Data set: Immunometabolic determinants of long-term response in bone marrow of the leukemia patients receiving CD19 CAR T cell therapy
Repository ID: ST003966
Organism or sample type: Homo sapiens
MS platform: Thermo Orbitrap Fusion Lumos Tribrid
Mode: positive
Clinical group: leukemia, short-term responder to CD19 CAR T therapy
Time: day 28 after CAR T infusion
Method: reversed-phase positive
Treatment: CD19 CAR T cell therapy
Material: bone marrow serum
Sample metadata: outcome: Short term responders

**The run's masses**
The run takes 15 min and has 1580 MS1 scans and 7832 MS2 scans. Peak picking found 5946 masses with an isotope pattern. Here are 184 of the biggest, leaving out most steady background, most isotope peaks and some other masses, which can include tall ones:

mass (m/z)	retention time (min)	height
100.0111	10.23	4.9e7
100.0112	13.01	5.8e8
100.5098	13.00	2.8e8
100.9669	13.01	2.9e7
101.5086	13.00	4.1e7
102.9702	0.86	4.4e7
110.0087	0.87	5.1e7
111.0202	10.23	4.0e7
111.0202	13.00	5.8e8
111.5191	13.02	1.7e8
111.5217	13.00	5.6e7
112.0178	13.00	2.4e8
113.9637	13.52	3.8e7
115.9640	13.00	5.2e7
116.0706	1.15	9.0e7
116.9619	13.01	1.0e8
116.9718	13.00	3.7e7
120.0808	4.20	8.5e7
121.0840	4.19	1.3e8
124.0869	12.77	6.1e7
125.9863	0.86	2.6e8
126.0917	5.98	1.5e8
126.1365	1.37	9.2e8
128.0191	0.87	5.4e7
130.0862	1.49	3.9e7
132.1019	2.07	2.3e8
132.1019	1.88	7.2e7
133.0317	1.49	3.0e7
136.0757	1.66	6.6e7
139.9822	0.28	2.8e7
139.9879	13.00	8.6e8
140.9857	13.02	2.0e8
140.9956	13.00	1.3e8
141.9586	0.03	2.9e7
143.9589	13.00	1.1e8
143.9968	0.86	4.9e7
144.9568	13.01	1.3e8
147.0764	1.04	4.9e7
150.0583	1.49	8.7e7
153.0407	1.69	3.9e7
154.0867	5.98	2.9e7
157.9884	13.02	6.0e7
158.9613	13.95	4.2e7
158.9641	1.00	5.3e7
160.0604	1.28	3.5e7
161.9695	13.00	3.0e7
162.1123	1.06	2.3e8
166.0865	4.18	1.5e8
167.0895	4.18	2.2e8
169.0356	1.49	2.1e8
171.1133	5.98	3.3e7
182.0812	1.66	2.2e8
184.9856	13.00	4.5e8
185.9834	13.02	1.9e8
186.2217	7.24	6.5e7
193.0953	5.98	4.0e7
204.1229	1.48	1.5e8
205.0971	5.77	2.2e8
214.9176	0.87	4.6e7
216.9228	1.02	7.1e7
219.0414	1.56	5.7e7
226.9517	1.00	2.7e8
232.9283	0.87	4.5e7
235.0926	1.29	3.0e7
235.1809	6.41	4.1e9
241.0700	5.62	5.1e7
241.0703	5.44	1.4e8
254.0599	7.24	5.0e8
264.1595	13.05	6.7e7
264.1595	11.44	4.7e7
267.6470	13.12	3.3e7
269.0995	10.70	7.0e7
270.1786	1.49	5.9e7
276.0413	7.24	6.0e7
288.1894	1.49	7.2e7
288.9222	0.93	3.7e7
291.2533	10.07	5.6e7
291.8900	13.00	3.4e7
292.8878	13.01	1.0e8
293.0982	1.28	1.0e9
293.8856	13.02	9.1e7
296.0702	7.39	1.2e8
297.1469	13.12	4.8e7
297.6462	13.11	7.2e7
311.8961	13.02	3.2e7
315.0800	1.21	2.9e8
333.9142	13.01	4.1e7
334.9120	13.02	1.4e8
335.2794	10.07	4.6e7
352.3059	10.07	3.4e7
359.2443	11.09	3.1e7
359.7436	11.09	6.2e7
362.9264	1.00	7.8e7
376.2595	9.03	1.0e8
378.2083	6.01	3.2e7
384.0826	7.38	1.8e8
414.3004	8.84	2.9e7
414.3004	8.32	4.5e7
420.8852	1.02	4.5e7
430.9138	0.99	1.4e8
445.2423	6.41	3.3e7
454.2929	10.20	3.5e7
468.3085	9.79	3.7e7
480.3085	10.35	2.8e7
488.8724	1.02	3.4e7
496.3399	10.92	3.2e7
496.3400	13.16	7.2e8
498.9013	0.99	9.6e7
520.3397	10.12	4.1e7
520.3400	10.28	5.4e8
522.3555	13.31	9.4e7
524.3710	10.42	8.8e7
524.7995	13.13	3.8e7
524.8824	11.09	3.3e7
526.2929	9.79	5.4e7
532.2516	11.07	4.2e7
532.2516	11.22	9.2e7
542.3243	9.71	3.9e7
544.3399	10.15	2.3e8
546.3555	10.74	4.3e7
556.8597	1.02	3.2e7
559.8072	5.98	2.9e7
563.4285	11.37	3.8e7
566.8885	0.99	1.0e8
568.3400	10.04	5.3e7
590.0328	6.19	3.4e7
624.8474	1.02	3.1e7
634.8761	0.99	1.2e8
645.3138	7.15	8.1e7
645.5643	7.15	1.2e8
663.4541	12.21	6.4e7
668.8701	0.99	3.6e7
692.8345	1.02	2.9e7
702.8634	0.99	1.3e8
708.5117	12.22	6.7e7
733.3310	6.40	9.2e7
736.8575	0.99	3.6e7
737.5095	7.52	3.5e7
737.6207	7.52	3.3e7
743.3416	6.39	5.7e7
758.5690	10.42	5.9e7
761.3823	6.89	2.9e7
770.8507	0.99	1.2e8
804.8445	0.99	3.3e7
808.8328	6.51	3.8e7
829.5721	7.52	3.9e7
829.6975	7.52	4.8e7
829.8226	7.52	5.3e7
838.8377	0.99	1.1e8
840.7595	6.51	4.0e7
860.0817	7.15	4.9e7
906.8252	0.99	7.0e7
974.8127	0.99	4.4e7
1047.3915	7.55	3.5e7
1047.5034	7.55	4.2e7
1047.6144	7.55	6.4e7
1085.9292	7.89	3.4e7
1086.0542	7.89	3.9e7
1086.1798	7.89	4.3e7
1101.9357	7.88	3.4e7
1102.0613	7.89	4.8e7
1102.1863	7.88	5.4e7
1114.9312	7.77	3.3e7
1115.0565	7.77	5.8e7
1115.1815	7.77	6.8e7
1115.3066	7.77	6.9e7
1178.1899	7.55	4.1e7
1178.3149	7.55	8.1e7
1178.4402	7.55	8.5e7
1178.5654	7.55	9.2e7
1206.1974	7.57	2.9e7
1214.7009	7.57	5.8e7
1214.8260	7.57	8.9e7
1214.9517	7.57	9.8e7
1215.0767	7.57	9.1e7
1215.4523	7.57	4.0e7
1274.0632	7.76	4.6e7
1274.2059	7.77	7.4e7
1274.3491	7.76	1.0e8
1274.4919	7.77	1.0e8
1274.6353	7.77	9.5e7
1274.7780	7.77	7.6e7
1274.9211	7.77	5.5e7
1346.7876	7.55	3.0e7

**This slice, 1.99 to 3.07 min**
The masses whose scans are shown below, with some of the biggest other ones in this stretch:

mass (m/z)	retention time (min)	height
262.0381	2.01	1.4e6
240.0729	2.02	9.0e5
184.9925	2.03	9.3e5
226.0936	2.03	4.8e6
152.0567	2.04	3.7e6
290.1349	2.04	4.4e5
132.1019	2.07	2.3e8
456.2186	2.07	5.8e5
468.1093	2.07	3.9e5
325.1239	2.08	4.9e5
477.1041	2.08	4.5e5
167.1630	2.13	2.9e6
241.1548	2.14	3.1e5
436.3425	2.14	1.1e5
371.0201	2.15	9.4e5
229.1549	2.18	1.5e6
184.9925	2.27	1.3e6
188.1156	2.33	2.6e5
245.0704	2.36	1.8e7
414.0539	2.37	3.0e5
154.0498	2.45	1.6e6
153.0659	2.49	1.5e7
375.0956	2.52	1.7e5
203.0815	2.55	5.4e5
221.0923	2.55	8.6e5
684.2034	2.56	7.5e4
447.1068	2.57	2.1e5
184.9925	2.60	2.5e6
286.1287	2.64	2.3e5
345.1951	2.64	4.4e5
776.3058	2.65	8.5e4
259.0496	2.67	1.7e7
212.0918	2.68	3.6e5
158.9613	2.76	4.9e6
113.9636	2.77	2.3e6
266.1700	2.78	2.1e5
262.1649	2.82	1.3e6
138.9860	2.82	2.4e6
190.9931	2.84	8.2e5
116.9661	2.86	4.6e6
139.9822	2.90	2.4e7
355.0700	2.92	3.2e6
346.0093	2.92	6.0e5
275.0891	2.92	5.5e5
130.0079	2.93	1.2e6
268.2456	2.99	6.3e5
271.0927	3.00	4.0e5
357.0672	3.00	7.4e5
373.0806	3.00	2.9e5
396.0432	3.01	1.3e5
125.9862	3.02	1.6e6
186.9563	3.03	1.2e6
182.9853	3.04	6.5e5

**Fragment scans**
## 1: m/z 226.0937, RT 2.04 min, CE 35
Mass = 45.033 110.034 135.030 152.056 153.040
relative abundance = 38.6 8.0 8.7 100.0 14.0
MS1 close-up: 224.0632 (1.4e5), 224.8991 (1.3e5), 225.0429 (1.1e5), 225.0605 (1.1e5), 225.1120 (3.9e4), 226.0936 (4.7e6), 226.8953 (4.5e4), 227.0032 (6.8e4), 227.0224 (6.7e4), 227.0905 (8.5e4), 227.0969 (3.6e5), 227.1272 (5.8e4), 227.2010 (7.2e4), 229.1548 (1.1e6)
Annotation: Formula C8H11N5O3, ion [M+H]+. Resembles Acyclovir (Nc1nc2c(ncn2COCCO)c(=O)[nH]1) but not peak for peak; possibly an isomer. Belongs to Organoheterocyclic compounds > Imidazopyrimidines.
Peak formulas, by exact mass: 110.034: C4H4N3O+; 135.030: C5H3N4O+; 152.056: C5H6N5O+; 153.040: C5H5N4O2+

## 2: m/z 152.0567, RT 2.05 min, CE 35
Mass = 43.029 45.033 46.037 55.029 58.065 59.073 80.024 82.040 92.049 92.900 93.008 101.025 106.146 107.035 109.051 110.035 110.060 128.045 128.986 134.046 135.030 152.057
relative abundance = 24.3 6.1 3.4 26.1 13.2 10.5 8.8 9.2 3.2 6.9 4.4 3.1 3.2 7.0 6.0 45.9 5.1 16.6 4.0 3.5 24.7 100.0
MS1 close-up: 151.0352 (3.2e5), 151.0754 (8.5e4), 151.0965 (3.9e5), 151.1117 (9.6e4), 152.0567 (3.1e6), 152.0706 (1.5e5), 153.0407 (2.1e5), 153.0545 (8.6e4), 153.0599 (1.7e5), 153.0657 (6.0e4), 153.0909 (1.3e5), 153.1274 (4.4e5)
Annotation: Appears at about the same time as scan 1, which has this ion among its fragments, so it may be a piece formed before the scan. From this scan alone: Ion formula C5H6N5O+; adduct and structure open. (p = 1.00). Likely class: Imidazopyrimidines. Possibly formed in the source.
Peak formulas, by exact mass: 55.029: C2H3N2+; 80.024: C3H2N3+; 82.040: C3H4N3+; 93.008: C4HN2O+; 107.035: C4H3N4+; 109.051: C4H5N4+; 110.035: C4H4N3O+; 134.046: C5H4N5+; 135.030: C5H3N4O+; 152.057: C5H6N5O+ precursor

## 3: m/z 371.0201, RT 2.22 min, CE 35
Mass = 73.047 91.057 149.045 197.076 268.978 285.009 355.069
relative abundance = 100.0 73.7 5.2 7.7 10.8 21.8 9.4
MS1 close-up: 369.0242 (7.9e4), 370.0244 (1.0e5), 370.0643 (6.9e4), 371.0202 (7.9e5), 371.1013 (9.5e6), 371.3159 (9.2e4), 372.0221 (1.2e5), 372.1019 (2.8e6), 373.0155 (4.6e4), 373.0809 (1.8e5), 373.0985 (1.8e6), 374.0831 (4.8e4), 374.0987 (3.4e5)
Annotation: Likely siloxane background ion. (p = 0.95) The spectrum may be mixed.

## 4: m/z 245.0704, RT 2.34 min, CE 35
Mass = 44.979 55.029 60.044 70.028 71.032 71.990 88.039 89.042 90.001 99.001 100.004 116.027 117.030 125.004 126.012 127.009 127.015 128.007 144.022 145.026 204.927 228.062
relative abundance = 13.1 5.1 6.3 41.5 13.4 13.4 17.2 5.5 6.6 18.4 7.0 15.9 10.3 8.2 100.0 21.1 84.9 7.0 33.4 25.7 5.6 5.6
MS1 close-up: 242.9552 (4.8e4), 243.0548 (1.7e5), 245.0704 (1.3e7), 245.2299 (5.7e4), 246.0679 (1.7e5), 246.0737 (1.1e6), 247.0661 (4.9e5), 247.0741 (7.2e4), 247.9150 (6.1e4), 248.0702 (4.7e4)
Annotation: Best ion formula, uncertain: C8H13N4O3S+. (p = 0.59).
Ranked candidates for C8H12N4O3S [M+H]+: CON=C(C(=O)NCCO)c1csc(N)n1: 0.14; not listed: 0.86
Peak formulas, by exact mass: 44.979: CHS+; 55.029: C2H3N2+; 60.044: C2H6NO+; 70.028: C3H4NO+; 71.990: C2H2NS+; 88.039: C3H6NO2+; 90.001: C2H4NOS+; 99.001: C3H3N2S+; 116.027: C3H6N3S+; 126.012: C4H4N3S+; 127.009: C5H5NOS+•; 144.022: C4H6N3OS+

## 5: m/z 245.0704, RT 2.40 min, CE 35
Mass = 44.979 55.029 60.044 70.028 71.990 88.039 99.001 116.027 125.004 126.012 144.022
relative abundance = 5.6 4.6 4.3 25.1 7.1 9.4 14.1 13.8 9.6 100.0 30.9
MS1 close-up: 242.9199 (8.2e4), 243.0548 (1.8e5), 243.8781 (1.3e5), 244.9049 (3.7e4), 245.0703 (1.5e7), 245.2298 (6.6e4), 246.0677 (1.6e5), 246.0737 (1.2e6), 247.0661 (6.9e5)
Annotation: [M+H]+ of C8H12N4O3S; a weak lead is CON=C(C(=O)NCCO)c1csc(N)n1 or something close to it. (p = 0.52).
Ranked candidates for C8H12N4O3S [M+H]+: CON=C(C(=O)NCCO)c1csc(N)n1: 0.37; not listed: 0.63
Peak formulas, by exact mass: 44.979: CHS+; 55.029: C2H3N2+; 60.044: C2H6NO+; 70.028: C3H4NO+; 71.990: C2H2NS+; 88.039: C3H6NO2+; 99.001: C3H3N2S+; 116.027: C3H6N3S+; 126.012: C4H4N3S+; 144.022: C4H6N3OS+

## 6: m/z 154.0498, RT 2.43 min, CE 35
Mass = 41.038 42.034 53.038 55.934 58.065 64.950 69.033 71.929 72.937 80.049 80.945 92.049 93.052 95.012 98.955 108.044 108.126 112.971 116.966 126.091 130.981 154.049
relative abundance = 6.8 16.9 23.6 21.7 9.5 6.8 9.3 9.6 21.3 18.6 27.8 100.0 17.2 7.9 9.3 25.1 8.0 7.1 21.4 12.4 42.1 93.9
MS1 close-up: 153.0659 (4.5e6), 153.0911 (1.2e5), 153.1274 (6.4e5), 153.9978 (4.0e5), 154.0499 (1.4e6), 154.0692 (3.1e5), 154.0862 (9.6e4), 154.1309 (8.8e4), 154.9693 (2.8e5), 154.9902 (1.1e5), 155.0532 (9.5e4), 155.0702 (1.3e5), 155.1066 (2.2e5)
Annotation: Likely formula C7H7NO3 ([M+H]+, ion C7H8NO3+). (p = 0.97).
Ranked candidates for C7H7NO3 [M+H]+: 1-methyl-4-oxopyridine-3-carboxylic acid, Cn1ccc(=O)c(C(=O)O)c1: 0.47; 4-Hydroxy-6-methylnicotinic acid, Cc1cc(=O)c(C(=O)O)c[nH]1: 0.08; not listed: 0.45
Peak formulas, by exact mass: 41.038: C3H5+; 42.034: C2H4N+; 53.038: C4H5+; 69.033: C4H5O+; 80.049: C5H6N+; 92.049: C6H6N+; 95.012: C5H3O2+; 108.044: C6H6NO+; 154.049: C7H8NO3+ precursor

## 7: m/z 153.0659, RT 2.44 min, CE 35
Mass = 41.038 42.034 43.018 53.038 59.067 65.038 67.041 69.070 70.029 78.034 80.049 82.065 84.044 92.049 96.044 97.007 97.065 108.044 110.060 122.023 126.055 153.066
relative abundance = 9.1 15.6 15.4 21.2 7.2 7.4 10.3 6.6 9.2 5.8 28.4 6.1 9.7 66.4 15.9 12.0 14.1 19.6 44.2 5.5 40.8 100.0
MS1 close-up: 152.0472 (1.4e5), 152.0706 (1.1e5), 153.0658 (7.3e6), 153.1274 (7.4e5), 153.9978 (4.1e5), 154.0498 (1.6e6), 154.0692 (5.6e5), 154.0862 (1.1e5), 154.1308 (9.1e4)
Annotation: [M+H]+ of C7H8N2O2: N1-Methyl-2-pyridone-5-carboxamide, Cn1cc(C(N)=O)ccc1=O, or an isomer much like it. (p = 0.93). Likely class: Pyridines and derivatives.
Ranked candidates for C7H8N2O2 [M+H]+: N1-Methyl-2-pyridone-5-carboxamide, Cn1cc(C(N)=O)ccc1=O: 0.46; not listed: 0.54
Peak formulas, by exact mass: 41.038: C3H5+; 42.034: C2H4N+; 43.018: C2H3O+; 53.038: C4H5+; 65.038: C5H5+; 69.070: C5H9+; 70.029: C3H4NO+; 78.034: C5H4N+; 80.049: C5H6N+; 82.065: C5H8N+; 84.044: C4H6NO+; 92.049: C6H6N+; 96.044: C5H6NO+; 97.065: C6H9O+; 108.044: C6H6NO+; 110.060: C6H8NO+; 122.023: C6H4NO2+; 126.055: C6H8NO2+; 153.066: C7H9N2O2+ precursor

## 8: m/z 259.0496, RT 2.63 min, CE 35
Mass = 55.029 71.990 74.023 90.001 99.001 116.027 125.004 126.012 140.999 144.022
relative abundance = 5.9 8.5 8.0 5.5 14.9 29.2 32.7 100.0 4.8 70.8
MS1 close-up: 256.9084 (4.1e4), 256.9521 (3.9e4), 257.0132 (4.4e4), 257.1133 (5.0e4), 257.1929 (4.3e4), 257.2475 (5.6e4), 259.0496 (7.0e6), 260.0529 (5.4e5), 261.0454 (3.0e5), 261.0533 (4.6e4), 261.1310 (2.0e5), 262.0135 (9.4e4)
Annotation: Likely formula C8H10N4O4S ([M+H]+, ion C8H11N4O4S+). (p = 0.95).
Ranked candidates for C8H10N4O4S [M+H]+: CON=C(C(=O)NCC(=O)O)c1csc(N)n1 (in silico): 0.20; Nc1nc(C(C=O)=NOCC(N)C(=O)O)cs1: 0.04; not listed: 0.76
Peak formulas, by exact mass: 55.029: C2H3N2+; 71.990: C2H2NS+; 74.023: C2H4NO2+; 90.001: C2H4NOS+; 99.001: C3H3N2S+; 116.027: C3H6N3S+; 125.004: C4H3N3S+•; 126.012: C4H4N3S+; 144.022: C4H6N3OS+

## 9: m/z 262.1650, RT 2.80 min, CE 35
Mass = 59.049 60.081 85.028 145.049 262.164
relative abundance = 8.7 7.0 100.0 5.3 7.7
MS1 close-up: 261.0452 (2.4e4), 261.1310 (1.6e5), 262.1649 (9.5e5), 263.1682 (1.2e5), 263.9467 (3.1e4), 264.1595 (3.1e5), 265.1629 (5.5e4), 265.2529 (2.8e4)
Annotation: Lipid: CAR 5:0;O (C12H23NO5, [M+H]+). The places of the oxygens and of any double bond are not determined.
Peak formulas, by exact mass: 59.049: C3H7O+; 60.081: C3H10N+; 85.028: C4H5O2+; 145.049: C6H9O4+; 262.164: C12H24NO5+ precursor

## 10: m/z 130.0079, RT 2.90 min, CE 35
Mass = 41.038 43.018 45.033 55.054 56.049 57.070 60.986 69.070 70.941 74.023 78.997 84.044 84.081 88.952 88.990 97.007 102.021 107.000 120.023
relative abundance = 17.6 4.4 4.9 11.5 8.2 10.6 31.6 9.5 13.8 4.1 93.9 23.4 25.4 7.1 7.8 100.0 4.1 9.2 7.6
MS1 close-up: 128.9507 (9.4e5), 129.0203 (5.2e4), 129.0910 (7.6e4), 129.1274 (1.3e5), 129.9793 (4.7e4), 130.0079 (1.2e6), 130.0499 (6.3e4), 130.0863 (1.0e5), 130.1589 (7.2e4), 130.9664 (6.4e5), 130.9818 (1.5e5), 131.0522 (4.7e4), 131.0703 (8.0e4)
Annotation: No confident formula. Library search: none.

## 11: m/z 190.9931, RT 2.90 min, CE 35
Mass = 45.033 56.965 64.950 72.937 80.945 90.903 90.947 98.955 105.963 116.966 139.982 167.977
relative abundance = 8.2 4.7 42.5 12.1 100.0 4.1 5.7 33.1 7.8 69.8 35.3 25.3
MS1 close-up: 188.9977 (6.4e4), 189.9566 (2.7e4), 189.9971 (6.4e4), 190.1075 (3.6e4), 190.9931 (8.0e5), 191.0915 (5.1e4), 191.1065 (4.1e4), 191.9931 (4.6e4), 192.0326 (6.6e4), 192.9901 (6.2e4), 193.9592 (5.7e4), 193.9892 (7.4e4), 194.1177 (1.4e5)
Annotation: Likely inorganic or metal-containing ion. (p = 0.80)

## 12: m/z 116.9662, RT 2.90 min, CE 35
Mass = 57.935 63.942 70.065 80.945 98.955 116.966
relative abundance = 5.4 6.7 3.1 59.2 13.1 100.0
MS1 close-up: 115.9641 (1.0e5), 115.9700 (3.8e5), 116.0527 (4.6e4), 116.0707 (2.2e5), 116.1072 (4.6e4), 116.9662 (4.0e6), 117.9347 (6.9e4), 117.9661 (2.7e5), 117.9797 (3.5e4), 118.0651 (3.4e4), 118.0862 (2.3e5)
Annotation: Likely inorganic or metal-containing ion. (p = 0.80)

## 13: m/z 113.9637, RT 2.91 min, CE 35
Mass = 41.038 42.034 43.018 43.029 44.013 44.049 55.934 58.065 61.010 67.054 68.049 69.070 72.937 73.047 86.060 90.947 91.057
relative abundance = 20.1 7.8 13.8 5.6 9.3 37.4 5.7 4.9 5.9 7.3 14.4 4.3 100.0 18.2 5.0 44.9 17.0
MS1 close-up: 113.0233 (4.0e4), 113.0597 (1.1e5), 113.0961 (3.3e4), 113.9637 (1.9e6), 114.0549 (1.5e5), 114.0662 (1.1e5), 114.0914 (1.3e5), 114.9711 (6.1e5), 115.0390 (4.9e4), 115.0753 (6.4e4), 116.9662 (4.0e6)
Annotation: No confident formula. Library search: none.

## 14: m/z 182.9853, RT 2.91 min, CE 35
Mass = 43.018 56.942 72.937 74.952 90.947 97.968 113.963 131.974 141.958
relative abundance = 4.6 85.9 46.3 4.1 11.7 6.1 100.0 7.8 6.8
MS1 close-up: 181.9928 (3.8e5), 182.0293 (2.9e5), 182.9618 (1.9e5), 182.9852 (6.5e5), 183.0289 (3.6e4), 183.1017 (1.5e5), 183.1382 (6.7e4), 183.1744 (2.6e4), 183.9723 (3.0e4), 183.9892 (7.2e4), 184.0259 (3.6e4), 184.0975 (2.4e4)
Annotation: Likely inorganic or metal-containing ion. A better scan would help confirm this. (p = 0.78)

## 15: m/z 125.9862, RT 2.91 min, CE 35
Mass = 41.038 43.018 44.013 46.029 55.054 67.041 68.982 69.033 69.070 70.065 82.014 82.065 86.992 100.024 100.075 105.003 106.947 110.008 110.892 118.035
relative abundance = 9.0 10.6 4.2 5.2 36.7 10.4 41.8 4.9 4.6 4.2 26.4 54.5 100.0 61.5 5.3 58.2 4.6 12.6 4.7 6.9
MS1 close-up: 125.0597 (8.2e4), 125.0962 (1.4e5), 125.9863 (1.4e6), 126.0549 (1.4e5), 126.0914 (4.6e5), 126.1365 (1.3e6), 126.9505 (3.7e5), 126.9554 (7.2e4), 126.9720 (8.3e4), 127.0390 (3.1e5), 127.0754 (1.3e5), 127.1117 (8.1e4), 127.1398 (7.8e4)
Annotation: Probably not a sample metabolite as such: magnesium adduct ion, MgC3H4NOS+. (p = 0.66) The spectrum may be mixed.

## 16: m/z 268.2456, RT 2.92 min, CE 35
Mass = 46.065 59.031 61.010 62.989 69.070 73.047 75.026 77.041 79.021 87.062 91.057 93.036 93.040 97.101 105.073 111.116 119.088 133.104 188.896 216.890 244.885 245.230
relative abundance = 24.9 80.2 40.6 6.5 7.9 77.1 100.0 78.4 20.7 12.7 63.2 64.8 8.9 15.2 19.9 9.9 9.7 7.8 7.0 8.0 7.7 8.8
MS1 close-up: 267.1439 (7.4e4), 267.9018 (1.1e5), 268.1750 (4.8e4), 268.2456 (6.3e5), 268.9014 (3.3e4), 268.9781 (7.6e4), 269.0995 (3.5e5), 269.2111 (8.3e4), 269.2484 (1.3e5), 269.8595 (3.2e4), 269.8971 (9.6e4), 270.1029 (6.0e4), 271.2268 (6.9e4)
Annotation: By mass alone: 46.065 C2H8N+. No confident formula. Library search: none.

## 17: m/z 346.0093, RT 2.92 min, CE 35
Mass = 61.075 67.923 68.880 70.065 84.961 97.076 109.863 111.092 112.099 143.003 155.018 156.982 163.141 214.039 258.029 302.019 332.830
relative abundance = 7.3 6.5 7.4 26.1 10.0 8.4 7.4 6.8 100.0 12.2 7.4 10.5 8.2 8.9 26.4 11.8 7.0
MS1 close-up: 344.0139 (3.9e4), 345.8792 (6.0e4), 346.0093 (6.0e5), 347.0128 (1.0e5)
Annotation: Likely metal adduct ion. A better scan would help confirm this. (p = 0.71)

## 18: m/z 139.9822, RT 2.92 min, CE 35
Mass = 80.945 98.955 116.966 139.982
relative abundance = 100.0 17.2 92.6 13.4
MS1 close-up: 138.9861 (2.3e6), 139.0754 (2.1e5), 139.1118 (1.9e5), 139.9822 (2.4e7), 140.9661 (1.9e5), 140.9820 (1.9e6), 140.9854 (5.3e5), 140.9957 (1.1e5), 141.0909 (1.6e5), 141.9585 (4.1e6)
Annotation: Likely inorganic or metal-containing ion. (p = 0.80)

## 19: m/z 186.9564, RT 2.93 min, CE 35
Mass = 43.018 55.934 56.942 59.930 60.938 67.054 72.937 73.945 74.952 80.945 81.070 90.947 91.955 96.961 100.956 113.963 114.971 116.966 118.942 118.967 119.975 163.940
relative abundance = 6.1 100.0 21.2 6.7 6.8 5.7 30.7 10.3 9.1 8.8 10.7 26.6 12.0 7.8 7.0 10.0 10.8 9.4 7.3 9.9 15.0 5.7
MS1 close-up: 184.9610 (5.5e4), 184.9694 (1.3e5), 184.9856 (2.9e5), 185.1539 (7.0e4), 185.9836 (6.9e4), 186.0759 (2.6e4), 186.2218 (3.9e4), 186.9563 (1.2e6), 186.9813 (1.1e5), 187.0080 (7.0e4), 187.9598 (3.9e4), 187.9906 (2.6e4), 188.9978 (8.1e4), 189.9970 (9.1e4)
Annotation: Likely inorganic or metal-containing ion. (p = 0.80)

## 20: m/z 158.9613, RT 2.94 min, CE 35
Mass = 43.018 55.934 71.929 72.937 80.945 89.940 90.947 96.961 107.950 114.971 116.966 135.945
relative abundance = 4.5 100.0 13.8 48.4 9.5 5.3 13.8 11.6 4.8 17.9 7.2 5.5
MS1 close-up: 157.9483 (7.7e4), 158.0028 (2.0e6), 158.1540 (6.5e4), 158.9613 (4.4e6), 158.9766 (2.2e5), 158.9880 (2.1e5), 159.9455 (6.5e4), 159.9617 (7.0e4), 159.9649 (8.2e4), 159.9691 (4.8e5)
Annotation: Likely salt cluster ion. (p = 0.80)

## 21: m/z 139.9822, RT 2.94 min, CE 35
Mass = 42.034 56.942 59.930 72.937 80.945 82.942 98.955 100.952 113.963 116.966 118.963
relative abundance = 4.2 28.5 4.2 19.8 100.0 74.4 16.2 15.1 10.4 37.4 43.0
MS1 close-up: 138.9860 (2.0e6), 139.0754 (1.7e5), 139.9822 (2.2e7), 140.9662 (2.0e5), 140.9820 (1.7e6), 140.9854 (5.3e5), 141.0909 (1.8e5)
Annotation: Likely inorganic or metal-containing ion. (p = 0.80)

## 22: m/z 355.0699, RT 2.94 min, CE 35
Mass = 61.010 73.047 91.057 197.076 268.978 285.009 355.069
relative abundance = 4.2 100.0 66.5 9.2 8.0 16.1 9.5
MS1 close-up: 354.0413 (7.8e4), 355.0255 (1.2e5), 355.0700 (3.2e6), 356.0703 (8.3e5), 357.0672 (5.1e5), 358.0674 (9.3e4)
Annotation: Likely siloxane background ion. (p = 0.95)

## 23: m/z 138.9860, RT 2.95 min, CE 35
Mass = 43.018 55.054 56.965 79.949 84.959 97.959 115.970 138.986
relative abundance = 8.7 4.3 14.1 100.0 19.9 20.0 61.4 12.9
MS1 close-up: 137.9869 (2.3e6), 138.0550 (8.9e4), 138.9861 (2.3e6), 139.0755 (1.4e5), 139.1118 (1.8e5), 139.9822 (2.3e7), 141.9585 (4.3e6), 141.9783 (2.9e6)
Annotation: Likely inorganic or metal-containing ion. (p = 0.80)

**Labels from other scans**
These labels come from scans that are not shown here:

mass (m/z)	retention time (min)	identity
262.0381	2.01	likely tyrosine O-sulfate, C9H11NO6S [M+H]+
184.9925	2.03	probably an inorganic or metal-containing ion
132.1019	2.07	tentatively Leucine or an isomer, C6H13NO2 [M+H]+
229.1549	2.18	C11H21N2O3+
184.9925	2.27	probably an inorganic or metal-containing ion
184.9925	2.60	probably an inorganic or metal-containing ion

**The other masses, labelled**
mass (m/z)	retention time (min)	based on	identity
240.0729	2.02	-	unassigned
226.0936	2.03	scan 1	tentatively Acyclovir or an isomer, C8H11N5O3 [M+H]+
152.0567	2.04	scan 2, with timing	C5H6N5O+, probably an in-source fragment of the molecule that gives 226.0936 (tentatively Acyclovir or an isomer)
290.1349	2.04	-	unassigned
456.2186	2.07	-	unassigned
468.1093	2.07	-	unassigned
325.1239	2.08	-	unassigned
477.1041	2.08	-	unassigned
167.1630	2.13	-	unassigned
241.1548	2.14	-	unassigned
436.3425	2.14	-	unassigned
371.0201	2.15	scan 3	probably a siloxane background ion
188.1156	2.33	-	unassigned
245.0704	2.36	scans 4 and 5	tentatively CON=C(C(=O)NCCO)c1csc(N)n1 or an isomer, C8H12N4O3S [M+H]+
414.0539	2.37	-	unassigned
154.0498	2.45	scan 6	probably C7H7NO3 [M+H]+
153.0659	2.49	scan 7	N1-Methyl-2-pyridone-5-carboxamide or an isomer, C7H8N2O2 [M+H]+
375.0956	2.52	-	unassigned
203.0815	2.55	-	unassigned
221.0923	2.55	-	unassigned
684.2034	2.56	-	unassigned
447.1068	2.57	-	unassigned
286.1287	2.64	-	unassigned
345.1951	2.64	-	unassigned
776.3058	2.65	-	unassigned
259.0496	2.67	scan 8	probably C8H10N4O4S [M+H]+
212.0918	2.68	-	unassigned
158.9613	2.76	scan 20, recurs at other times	probably a salt cluster ion (perhaps background, or a peak's tail)
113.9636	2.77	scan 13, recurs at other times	unassigned (perhaps background, or a peak's tail)
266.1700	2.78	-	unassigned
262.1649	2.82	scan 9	CAR 5:0;O, C12H23NO5 [M+H]+
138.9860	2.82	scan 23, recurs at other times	probably an inorganic or metal-containing ion (perhaps background, or a peak's tail)
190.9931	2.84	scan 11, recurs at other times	probably an inorganic or metal-containing ion (perhaps background, or a peak's tail)
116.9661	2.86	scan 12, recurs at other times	probably an inorganic or metal-containing ion (perhaps background, or a peak's tail)
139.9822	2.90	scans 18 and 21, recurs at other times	probably an inorganic or metal-containing ion (perhaps background, or a peak's tail)
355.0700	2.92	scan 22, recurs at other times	probably a siloxane background ion (perhaps background, or a peak's tail)
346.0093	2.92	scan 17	probably a metal adduct ion
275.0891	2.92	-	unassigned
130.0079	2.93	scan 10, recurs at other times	unassigned (perhaps background, or a peak's tail)
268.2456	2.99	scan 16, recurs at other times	unassigned (perhaps background, or a peak's tail)
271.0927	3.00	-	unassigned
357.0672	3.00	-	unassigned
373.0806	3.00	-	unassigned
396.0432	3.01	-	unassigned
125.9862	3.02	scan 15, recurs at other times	probably a magnesium adduct ion (perhaps background, or a peak's tail)
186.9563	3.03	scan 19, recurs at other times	probably an inorganic or metal-containing ion (perhaps background, or a peak's tail)
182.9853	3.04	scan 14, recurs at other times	probably an inorganic or metal-containing ion (perhaps background, or a peak's tail)

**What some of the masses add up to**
- At 2.03 min, 2 masses probably come from one molecule, tentatively Acyclovir or an isomer (C8H11N5O3): 226.0936 [M+H]+ and 152.0567 fragment.